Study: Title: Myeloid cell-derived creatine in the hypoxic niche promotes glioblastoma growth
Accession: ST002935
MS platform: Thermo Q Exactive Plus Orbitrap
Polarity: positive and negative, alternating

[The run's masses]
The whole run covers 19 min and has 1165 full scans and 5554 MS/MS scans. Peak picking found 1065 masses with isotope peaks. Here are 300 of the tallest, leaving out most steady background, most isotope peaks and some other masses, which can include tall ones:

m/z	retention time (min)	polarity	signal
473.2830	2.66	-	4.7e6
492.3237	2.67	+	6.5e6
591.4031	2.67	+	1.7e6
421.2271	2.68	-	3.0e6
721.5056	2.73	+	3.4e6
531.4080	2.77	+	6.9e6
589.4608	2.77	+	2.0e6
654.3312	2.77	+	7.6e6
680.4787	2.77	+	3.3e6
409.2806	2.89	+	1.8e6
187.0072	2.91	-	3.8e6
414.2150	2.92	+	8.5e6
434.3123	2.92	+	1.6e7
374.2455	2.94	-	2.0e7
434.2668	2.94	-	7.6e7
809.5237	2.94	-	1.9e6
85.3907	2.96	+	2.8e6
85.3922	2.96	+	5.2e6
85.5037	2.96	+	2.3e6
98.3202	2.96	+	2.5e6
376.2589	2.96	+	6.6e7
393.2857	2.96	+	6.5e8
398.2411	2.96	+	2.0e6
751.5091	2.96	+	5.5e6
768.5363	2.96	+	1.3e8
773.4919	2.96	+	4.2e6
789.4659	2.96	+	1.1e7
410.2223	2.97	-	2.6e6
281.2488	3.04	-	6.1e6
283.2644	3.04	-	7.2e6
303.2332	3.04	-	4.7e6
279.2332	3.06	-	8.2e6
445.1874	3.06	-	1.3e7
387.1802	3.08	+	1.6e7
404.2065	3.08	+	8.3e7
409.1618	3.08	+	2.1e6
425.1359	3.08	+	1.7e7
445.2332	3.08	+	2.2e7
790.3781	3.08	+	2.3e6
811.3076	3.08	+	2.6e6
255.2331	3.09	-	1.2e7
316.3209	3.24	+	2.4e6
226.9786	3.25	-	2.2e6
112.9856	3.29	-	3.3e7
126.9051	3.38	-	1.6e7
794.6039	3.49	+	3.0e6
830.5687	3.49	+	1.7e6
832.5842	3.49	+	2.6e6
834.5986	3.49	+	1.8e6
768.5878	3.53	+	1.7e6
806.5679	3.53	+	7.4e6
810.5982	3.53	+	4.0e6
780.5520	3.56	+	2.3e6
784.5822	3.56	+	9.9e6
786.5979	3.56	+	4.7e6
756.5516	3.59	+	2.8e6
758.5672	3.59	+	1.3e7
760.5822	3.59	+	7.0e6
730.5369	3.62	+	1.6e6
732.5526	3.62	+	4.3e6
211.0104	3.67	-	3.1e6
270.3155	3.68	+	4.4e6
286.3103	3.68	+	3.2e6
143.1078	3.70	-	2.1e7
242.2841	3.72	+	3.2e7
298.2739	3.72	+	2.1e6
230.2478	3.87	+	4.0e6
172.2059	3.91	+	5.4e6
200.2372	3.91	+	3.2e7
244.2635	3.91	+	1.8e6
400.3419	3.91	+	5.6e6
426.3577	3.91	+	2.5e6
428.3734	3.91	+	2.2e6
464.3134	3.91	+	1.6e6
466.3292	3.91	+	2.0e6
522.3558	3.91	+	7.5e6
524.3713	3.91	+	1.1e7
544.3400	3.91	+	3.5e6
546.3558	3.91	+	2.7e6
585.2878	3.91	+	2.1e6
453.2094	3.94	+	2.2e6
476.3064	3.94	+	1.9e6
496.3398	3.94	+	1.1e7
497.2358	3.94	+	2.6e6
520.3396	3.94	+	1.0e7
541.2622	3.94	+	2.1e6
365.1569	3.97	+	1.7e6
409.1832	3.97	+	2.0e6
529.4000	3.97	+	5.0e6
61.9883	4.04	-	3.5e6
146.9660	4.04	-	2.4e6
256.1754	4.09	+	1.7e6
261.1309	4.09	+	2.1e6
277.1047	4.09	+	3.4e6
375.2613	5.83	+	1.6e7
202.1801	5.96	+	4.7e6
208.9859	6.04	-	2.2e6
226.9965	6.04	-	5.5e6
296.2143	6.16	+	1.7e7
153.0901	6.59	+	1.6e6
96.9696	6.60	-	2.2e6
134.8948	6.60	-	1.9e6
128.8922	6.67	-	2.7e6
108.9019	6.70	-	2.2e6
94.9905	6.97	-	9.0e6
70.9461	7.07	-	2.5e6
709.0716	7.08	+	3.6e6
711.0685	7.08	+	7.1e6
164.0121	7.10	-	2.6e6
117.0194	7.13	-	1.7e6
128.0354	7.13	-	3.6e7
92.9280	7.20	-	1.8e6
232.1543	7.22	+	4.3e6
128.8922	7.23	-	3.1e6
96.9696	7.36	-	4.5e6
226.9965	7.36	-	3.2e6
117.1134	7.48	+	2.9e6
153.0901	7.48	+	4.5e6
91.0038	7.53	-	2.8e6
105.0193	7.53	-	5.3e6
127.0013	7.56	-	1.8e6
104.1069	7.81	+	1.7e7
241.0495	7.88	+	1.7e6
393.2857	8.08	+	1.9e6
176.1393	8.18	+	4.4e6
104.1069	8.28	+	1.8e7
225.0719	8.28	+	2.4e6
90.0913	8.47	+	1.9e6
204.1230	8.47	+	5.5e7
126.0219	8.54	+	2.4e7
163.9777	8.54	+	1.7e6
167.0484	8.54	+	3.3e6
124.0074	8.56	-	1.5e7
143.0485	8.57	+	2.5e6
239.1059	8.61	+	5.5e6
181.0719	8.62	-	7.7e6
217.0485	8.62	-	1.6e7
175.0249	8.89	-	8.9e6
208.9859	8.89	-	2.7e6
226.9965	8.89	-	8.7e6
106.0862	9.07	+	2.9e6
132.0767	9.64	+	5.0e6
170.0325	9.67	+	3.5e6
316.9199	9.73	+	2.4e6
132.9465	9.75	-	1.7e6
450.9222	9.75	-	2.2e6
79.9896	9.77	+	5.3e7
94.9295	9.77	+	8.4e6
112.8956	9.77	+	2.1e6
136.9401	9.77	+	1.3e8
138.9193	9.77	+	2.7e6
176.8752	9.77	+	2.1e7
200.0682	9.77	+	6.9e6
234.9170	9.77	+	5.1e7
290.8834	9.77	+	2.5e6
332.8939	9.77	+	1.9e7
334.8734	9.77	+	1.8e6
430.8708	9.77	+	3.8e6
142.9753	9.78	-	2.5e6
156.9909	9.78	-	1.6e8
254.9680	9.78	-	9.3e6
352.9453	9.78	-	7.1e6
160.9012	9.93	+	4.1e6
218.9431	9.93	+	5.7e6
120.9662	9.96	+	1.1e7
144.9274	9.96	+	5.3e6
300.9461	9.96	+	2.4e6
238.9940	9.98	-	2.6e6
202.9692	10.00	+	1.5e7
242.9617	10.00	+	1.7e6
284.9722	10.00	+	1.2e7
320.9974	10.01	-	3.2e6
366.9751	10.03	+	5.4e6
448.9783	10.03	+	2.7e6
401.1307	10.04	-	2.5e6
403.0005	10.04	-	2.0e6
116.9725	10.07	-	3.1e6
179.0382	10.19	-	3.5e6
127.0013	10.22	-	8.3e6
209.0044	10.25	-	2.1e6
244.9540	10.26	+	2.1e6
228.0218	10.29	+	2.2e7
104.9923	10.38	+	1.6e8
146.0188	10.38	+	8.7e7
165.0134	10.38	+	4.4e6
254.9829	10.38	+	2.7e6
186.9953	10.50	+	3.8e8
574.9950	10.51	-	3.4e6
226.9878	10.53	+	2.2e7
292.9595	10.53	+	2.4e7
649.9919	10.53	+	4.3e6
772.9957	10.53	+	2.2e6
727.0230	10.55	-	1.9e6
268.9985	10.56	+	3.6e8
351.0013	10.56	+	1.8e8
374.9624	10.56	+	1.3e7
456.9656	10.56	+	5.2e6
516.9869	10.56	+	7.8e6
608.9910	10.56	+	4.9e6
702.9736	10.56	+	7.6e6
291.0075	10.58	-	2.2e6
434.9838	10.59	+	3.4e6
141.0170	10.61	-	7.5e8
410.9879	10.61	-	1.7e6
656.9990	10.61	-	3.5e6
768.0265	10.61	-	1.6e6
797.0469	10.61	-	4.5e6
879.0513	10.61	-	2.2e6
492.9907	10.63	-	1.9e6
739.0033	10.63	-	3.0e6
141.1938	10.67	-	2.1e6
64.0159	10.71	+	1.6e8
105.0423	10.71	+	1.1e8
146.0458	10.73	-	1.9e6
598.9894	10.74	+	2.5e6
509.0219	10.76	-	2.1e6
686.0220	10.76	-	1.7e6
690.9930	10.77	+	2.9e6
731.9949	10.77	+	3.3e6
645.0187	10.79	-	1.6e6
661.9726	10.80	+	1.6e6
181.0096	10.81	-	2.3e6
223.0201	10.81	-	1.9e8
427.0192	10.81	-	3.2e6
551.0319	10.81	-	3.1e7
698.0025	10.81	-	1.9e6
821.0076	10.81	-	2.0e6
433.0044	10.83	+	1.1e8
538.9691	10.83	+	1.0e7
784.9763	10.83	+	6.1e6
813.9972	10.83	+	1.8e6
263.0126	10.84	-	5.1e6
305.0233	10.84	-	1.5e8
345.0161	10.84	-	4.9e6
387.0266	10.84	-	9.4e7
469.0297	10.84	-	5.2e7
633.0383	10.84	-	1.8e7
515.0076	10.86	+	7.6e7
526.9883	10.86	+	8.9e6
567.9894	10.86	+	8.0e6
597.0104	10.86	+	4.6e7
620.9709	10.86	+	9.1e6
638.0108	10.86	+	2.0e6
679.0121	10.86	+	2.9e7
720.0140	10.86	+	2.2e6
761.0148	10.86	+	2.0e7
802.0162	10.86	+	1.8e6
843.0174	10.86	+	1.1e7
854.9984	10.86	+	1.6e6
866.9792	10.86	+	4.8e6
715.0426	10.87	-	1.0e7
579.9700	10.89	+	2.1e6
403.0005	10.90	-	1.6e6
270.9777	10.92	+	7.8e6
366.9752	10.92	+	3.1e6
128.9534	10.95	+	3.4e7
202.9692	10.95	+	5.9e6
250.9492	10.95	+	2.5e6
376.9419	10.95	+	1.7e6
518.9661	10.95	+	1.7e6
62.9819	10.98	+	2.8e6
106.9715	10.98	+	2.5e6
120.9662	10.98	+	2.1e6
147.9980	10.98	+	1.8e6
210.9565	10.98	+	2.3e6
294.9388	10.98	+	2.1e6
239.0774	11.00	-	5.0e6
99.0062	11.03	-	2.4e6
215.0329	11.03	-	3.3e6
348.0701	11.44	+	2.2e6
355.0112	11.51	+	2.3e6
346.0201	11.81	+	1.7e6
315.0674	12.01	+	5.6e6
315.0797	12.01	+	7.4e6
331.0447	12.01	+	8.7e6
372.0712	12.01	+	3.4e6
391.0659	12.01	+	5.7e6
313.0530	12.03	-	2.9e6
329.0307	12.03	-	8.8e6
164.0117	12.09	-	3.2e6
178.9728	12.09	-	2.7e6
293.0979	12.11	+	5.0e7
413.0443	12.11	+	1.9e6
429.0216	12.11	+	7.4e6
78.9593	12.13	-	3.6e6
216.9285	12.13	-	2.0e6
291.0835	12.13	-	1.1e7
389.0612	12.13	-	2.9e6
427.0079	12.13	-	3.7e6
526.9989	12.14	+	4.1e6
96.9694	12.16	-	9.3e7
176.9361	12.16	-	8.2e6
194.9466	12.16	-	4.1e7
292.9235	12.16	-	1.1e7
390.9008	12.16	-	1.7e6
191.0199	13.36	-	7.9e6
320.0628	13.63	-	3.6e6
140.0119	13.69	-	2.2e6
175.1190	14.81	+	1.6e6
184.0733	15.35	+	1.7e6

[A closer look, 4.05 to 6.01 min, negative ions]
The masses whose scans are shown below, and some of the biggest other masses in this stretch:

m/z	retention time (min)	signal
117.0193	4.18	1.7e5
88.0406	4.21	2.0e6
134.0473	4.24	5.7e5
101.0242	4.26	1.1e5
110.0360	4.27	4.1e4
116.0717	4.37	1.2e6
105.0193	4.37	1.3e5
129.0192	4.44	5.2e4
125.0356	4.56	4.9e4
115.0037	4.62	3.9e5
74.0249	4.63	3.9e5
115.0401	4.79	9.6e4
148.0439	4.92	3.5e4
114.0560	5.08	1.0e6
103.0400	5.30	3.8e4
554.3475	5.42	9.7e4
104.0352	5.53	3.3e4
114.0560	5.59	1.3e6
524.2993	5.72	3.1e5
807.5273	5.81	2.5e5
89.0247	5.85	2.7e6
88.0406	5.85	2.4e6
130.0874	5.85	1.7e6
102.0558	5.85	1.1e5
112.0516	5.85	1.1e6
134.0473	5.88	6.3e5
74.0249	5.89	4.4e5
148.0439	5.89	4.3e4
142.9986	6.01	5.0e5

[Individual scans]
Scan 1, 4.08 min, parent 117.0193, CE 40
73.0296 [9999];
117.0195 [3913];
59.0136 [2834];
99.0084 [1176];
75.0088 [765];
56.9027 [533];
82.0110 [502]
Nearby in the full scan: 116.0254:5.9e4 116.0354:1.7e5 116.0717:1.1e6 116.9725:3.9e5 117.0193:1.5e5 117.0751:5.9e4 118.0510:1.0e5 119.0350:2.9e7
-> The ion is C4H5O4-.
Assigned peaks:
- 59.0136 C2H3O2- (loss of C2H2O2)
- 73.0296 C3H5O2- (loss of CO2)
- 75.0088 C2H3O3- (loss of C2H2O)
- 99.0084 C4H3O3- (loss of H2O)
- 117.0195 C4H5O4- precursor

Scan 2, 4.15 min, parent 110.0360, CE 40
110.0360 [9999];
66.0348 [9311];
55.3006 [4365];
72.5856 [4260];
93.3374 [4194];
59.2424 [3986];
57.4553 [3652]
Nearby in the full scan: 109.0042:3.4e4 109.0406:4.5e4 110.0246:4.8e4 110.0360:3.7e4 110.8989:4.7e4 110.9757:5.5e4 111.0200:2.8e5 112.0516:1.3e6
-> The ion is C4H4N3O-. A better scan would help confirm this. The spectrum may be mixed.

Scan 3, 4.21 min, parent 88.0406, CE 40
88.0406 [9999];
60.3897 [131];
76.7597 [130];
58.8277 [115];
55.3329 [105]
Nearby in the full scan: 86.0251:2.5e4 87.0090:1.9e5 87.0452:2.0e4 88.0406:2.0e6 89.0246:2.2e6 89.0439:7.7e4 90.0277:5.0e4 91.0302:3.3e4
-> The ion is C3H6NO2-. May be an in-source fragment.

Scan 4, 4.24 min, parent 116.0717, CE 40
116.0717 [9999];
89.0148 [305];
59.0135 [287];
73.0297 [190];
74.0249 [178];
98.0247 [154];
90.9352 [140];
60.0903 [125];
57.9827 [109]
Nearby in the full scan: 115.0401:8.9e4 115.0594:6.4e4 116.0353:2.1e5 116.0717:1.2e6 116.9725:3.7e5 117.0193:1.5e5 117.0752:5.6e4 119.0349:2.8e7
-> The ion is C5H10NO2-. A better scan would help confirm this.

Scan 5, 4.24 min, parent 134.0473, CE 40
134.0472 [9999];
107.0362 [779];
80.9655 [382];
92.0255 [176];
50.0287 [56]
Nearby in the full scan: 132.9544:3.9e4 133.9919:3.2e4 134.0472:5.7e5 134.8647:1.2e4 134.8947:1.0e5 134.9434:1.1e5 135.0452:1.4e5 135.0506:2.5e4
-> The ion is C5H4N5-.
Assigned peaks:
- 92.0255 C4H2N3- (loss of CH2N2)
- 107.0362 C4H3N4- (loss of HCN)
- 134.0472 C5H4N5- precursor

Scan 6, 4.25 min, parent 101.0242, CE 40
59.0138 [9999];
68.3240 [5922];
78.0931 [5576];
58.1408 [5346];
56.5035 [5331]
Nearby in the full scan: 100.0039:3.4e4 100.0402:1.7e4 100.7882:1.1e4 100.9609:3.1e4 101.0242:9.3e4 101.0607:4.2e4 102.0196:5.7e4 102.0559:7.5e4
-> The ion is C4H5O3-. A better scan would help confirm this. Some main peaks are unassigned, so the spectrum may be mixed.

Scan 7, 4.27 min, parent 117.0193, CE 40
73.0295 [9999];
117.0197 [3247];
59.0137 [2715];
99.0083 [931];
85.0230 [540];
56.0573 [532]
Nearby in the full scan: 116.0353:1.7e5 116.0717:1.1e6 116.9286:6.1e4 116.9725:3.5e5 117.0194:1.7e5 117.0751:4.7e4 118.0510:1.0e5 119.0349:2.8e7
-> The ion is C4H5O4-.
Assigned peaks:
- 59.0137 C2H3O2- (loss of C2H2O2)
- 73.0295 C3H5O2- (loss of CO2)
- 99.0083 C4H3O3- (loss of H2O)
- 117.0197 C4H5O4- precursor

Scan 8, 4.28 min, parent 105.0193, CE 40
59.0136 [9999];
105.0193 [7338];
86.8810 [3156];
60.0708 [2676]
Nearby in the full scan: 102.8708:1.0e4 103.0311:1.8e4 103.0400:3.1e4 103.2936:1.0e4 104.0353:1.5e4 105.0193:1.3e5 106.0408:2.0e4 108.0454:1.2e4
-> The ion is C3H5O4-.
Assigned peaks:
- 59.0136 C2H3O2- (loss of CH2O2)
- 105.0193 C3H5O4- precursor

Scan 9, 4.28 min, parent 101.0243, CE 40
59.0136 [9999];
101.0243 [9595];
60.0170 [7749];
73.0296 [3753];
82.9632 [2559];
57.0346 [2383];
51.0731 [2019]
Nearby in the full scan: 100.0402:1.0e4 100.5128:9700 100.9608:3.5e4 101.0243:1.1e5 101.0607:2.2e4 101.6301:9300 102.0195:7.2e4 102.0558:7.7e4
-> The ion is C4H5O3-.
Assigned peaks:
- 57.0346 C3H5O- (loss of CO2)
- 59.0136 C2H3O2- (loss of C2H2O)
- 73.0296 C3H5O2- (loss of CO)
- 101.0243 C4H5O3- precursor

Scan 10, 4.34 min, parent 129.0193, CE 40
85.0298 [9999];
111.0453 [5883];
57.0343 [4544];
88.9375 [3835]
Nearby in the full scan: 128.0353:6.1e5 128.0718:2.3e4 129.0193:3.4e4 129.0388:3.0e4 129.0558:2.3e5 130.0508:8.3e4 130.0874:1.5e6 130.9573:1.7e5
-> Ion C5H5O4-, likely [M-H]- of C5H6O4; structure open.
Possible structures for C5H6O4 [M-H]- (probability):
- Acetylpyruvic acid, CC(=O)CC(=O)C(=O)O 0.33
- 4,5-dihydroxy-3-methyl-3H-furan-2-one, CC1C(=O)OC(O)=C1O 0.07
- Monomethyl fumarate, COC(=O)C=CC(=O)O 0.04
- other 0.56
Assigned peaks:
- 57.0343 C3H5O- (loss of C2O3)
- 85.0298 C4H5O2- (loss of CO2)

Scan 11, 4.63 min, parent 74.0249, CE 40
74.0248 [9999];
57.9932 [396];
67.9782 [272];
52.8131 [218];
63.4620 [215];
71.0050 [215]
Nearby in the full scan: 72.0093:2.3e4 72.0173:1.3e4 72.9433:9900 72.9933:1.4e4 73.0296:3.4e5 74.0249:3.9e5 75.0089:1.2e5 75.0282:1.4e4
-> Tentatively Acetohydroxamic acid, CC(=O)NO (C2H5NO2, [M-H]-).

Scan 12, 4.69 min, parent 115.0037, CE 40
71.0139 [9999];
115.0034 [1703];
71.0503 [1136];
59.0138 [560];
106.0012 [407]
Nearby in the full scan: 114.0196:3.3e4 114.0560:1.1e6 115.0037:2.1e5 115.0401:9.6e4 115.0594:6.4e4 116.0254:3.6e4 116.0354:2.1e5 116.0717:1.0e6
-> Ion C4H3O4-, likely [M-H]- of C4H4O4; structure open.
Possible structures for C4H4O4 [M-H]- (probability):
- Fumaric acid, O=C(O)C=CC(=O)O 0.45
- other 0.55
Assigned peaks:
- 59.0138 C2H3O2- (loss of C2O2)
- 71.0139 C3H3O2- (loss of CO2)
- 115.0034 C4H3O4- precursor

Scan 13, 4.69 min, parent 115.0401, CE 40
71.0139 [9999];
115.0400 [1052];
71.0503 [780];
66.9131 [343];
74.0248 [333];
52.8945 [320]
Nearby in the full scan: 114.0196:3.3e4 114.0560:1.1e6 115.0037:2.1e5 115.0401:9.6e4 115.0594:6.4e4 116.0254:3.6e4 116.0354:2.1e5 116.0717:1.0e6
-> Ion C5H7O3-, likely [M-H]- of C5H8O3; structure open. The spectrum may be mixed.
Possible structures for C5H8O3 [M-H]- (probability):
- 4-methyloxetane-2-carboxylic acid, CC1CC(C(=O)O)O1 0.07
- 4-hydroxy-3-methylbut-2-enoic acid, CC(=CC(=O)O)CO 0.05
- 2-Oxopentanoic acid, CCCC(=O)C(=O)O 0.05
- other 0.83
Assigned peaks:
- 71.0139 C3H3O2- (loss of C2H4O)
- 71.0503 C4H7O- (loss of CO2)
- 115.0400 C5H7O3- precursor

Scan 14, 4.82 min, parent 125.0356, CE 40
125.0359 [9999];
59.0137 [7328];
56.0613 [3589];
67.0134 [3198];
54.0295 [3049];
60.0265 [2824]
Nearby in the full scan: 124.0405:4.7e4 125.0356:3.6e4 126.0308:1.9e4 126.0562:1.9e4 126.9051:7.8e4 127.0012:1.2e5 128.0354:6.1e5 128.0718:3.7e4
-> Ion formula probably C5H5N2O2-.

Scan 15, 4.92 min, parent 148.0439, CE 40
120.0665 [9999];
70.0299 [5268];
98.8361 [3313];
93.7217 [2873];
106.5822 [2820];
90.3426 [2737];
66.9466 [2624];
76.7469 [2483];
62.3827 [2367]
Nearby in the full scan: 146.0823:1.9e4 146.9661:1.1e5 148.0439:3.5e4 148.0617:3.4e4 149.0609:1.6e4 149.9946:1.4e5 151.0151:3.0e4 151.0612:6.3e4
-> The ion is C5H10NO2S-. A better scan would help confirm this. Some main peaks are unassigned, so the spectrum may be mixed.

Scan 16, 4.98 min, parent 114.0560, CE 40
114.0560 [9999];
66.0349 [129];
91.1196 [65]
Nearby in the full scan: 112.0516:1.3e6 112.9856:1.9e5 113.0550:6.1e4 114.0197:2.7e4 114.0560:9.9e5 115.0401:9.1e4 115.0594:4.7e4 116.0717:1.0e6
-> Ion C5H8NO2-, likely [M-H]- of C5H9NO2; structure open. A better scan would help confirm this.
Possible structures for C5H9NO2 [M-H]- (probability):
- norcoronamic acid, CC1CC1(N)C(=O)O 0.09
- 3-ethyl-1-hydroxyazetidin-2-one, CCC1CN(O)C1=O 0.05
- N-Allylglycine, C=CCNCC(=O)O 0.03
- other 0.83
Assigned peaks:
- 66.0349 C4H4N- (loss of CH4O2)
- 114.0560 C5H8NO2- precursor

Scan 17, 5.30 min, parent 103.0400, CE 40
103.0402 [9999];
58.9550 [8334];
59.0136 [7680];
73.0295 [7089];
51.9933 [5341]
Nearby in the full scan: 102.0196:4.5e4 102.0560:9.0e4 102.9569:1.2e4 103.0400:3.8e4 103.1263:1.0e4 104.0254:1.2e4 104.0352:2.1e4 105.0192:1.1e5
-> The ion is C4H7O3-.
Assigned peaks:
- 59.0136 C2H3O2- (loss of C2H4O)
- 73.0295 C3H5O2- (loss of CH2O)
- 103.0402 C4H7O3- precursor

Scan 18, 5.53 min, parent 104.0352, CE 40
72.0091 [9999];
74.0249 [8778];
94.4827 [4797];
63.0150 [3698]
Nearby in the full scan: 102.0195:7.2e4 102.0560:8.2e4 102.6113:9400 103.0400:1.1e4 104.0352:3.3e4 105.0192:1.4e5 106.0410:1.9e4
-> Ion C3H6NO3-, likely [M-H]- of C3H7NO3; structure open.
Possible structures for C3H7NO3 [M-H]- (probability):
- SERINE, NC(CO)C(=O)O 0.48
- 2,3-dihydroxypropanamide, NC(=O)C(O)CO 0.10
- other 0.42
Assigned peaks:
- 72.0091 C2H2NO2- (loss of CH4O)
- 74.0249 C2H4NO2- (loss of CH2O)

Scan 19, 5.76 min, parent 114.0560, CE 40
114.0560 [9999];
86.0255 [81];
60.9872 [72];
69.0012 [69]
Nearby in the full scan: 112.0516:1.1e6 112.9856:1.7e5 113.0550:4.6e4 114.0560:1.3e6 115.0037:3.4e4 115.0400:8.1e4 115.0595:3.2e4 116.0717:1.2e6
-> The ion is C5H8NO2-. A better scan would help confirm this.

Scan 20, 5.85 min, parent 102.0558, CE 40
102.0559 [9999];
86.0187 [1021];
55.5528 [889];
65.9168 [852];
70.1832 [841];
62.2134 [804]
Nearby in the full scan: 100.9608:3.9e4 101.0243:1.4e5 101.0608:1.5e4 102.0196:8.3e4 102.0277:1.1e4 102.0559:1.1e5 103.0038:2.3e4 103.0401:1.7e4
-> Ion formula probably C4H8NO2-. A better scan would help confirm this.

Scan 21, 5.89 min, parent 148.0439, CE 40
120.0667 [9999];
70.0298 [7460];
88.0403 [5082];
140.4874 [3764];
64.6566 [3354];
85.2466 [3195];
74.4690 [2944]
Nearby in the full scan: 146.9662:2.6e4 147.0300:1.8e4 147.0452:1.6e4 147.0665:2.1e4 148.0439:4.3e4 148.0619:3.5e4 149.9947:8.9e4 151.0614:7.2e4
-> The ion is C5H10NO2S-. Some main peaks are unassigned, so the spectrum may be mixed.

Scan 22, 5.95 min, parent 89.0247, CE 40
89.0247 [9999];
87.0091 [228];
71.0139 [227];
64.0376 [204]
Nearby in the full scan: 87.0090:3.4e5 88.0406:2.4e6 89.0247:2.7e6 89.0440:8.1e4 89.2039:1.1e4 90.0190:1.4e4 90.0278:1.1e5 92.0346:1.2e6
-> Ion formula probably C3H5O3-.

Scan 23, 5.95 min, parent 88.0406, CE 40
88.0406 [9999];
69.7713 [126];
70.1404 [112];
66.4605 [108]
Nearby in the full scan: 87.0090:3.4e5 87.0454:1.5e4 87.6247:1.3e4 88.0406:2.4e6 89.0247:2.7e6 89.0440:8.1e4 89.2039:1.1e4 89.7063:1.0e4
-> Ion formula probably C3H6NO2-. May be an in-source fragment.

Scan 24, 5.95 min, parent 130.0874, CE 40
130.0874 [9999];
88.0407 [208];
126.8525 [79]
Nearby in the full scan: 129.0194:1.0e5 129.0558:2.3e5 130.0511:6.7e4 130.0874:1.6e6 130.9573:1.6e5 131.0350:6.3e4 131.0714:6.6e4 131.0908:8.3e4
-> The ion is C6H12NO2-. A better scan would help confirm this.
Assigned peaks:
- 88.0407 C3H6NO2- (loss of C3H6)
- 130.0874 C6H12NO2- precursor

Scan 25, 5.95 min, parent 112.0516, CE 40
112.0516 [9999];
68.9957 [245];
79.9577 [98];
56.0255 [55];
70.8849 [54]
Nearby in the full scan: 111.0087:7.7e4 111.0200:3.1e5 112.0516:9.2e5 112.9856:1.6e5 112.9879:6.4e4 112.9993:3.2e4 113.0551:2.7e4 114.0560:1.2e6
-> Ion formula probably C4H6N3O-. A better scan would help confirm this.

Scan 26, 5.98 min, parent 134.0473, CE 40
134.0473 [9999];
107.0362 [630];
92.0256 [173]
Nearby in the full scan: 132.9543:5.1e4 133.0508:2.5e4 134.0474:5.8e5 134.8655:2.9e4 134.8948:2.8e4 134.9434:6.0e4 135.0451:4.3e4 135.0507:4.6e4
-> The ion is C5H4N5-.
Assigned peaks:
- 92.0256 C4H2N3- (loss of CH2N2)
- 107.0362 C4H3N4- (loss of HCN)
- 134.0473 C5H4N5- precursor

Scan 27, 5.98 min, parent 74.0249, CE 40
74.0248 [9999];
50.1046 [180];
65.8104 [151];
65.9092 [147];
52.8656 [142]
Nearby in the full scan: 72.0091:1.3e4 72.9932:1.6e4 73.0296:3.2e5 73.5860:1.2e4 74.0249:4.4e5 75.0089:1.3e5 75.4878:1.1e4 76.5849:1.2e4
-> Ion formula probably C2H4NO2-. May be an in-source fragment.

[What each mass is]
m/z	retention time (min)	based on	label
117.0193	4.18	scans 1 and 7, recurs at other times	C4H5O4- (perhaps background, or a peak's tail)
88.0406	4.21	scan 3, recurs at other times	probably C3H6NO2- (perhaps background, or a peak's tail)
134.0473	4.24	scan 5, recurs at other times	C5H4N5- (perhaps background, or a peak's tail)
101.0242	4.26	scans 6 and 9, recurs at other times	probably C4H5O3- (the spectrum may be mixed) (perhaps background, or a peak's tail)
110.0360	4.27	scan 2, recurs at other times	probably C4H4N3O- (the spectrum may be mixed) (perhaps background, or a peak's tail)
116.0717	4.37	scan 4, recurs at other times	probably C5H10NO2- (perhaps background, or a peak's tail)
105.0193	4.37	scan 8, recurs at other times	C3H5O4- (perhaps background, or a peak's tail)
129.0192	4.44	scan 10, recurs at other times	probably C5H6O4 [M-H]- (perhaps background, or a peak's tail)
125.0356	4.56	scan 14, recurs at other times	tentatively C5H5N2O2- (perhaps background, or a peak's tail)
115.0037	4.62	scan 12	probably C4H4O4 [M-H]-
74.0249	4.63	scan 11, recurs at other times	tentatively Acetohydroxamic acid, C2H5NO2 [M-H]- (perhaps background, or a peak's tail)
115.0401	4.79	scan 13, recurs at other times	probably C5H8O3 [M-H]- (the spectrum may be mixed) (perhaps background, or a peak's tail)
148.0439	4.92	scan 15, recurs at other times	probably C5H10NO2S- (the spectrum may be mixed) (perhaps background, or a peak's tail)
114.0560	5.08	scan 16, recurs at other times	probably C5H9NO2 [M-H]- (perhaps background, or a peak's tail)
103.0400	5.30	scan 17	C4H7O3-
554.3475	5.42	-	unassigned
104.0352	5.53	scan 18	probably C3H7NO3 [M-H]-
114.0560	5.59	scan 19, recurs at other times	probably C5H8NO2- (perhaps background, or a peak's tail)
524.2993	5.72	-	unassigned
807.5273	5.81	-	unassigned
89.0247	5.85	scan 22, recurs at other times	tentatively C3H5O3- (perhaps background, or a peak's tail)
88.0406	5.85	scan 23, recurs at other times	tentatively C3H6NO2- (perhaps background, or a peak's tail)
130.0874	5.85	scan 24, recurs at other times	probably C6H12NO2- (perhaps background, or a peak's tail)
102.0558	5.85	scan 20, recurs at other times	tentatively C4H8NO2- (perhaps background, or a peak's tail)
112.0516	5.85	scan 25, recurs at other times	tentatively C4H6N3O- (perhaps background, or a peak's tail)
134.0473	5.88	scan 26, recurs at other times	C5H4N5- (perhaps background, or a peak's tail)
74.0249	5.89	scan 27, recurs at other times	tentatively C2H4NO2- (perhaps background, or a peak's tail)
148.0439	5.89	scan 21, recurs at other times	probably C5H10NO2S- (the spectrum may be mixed) (perhaps background, or a peak's tail)
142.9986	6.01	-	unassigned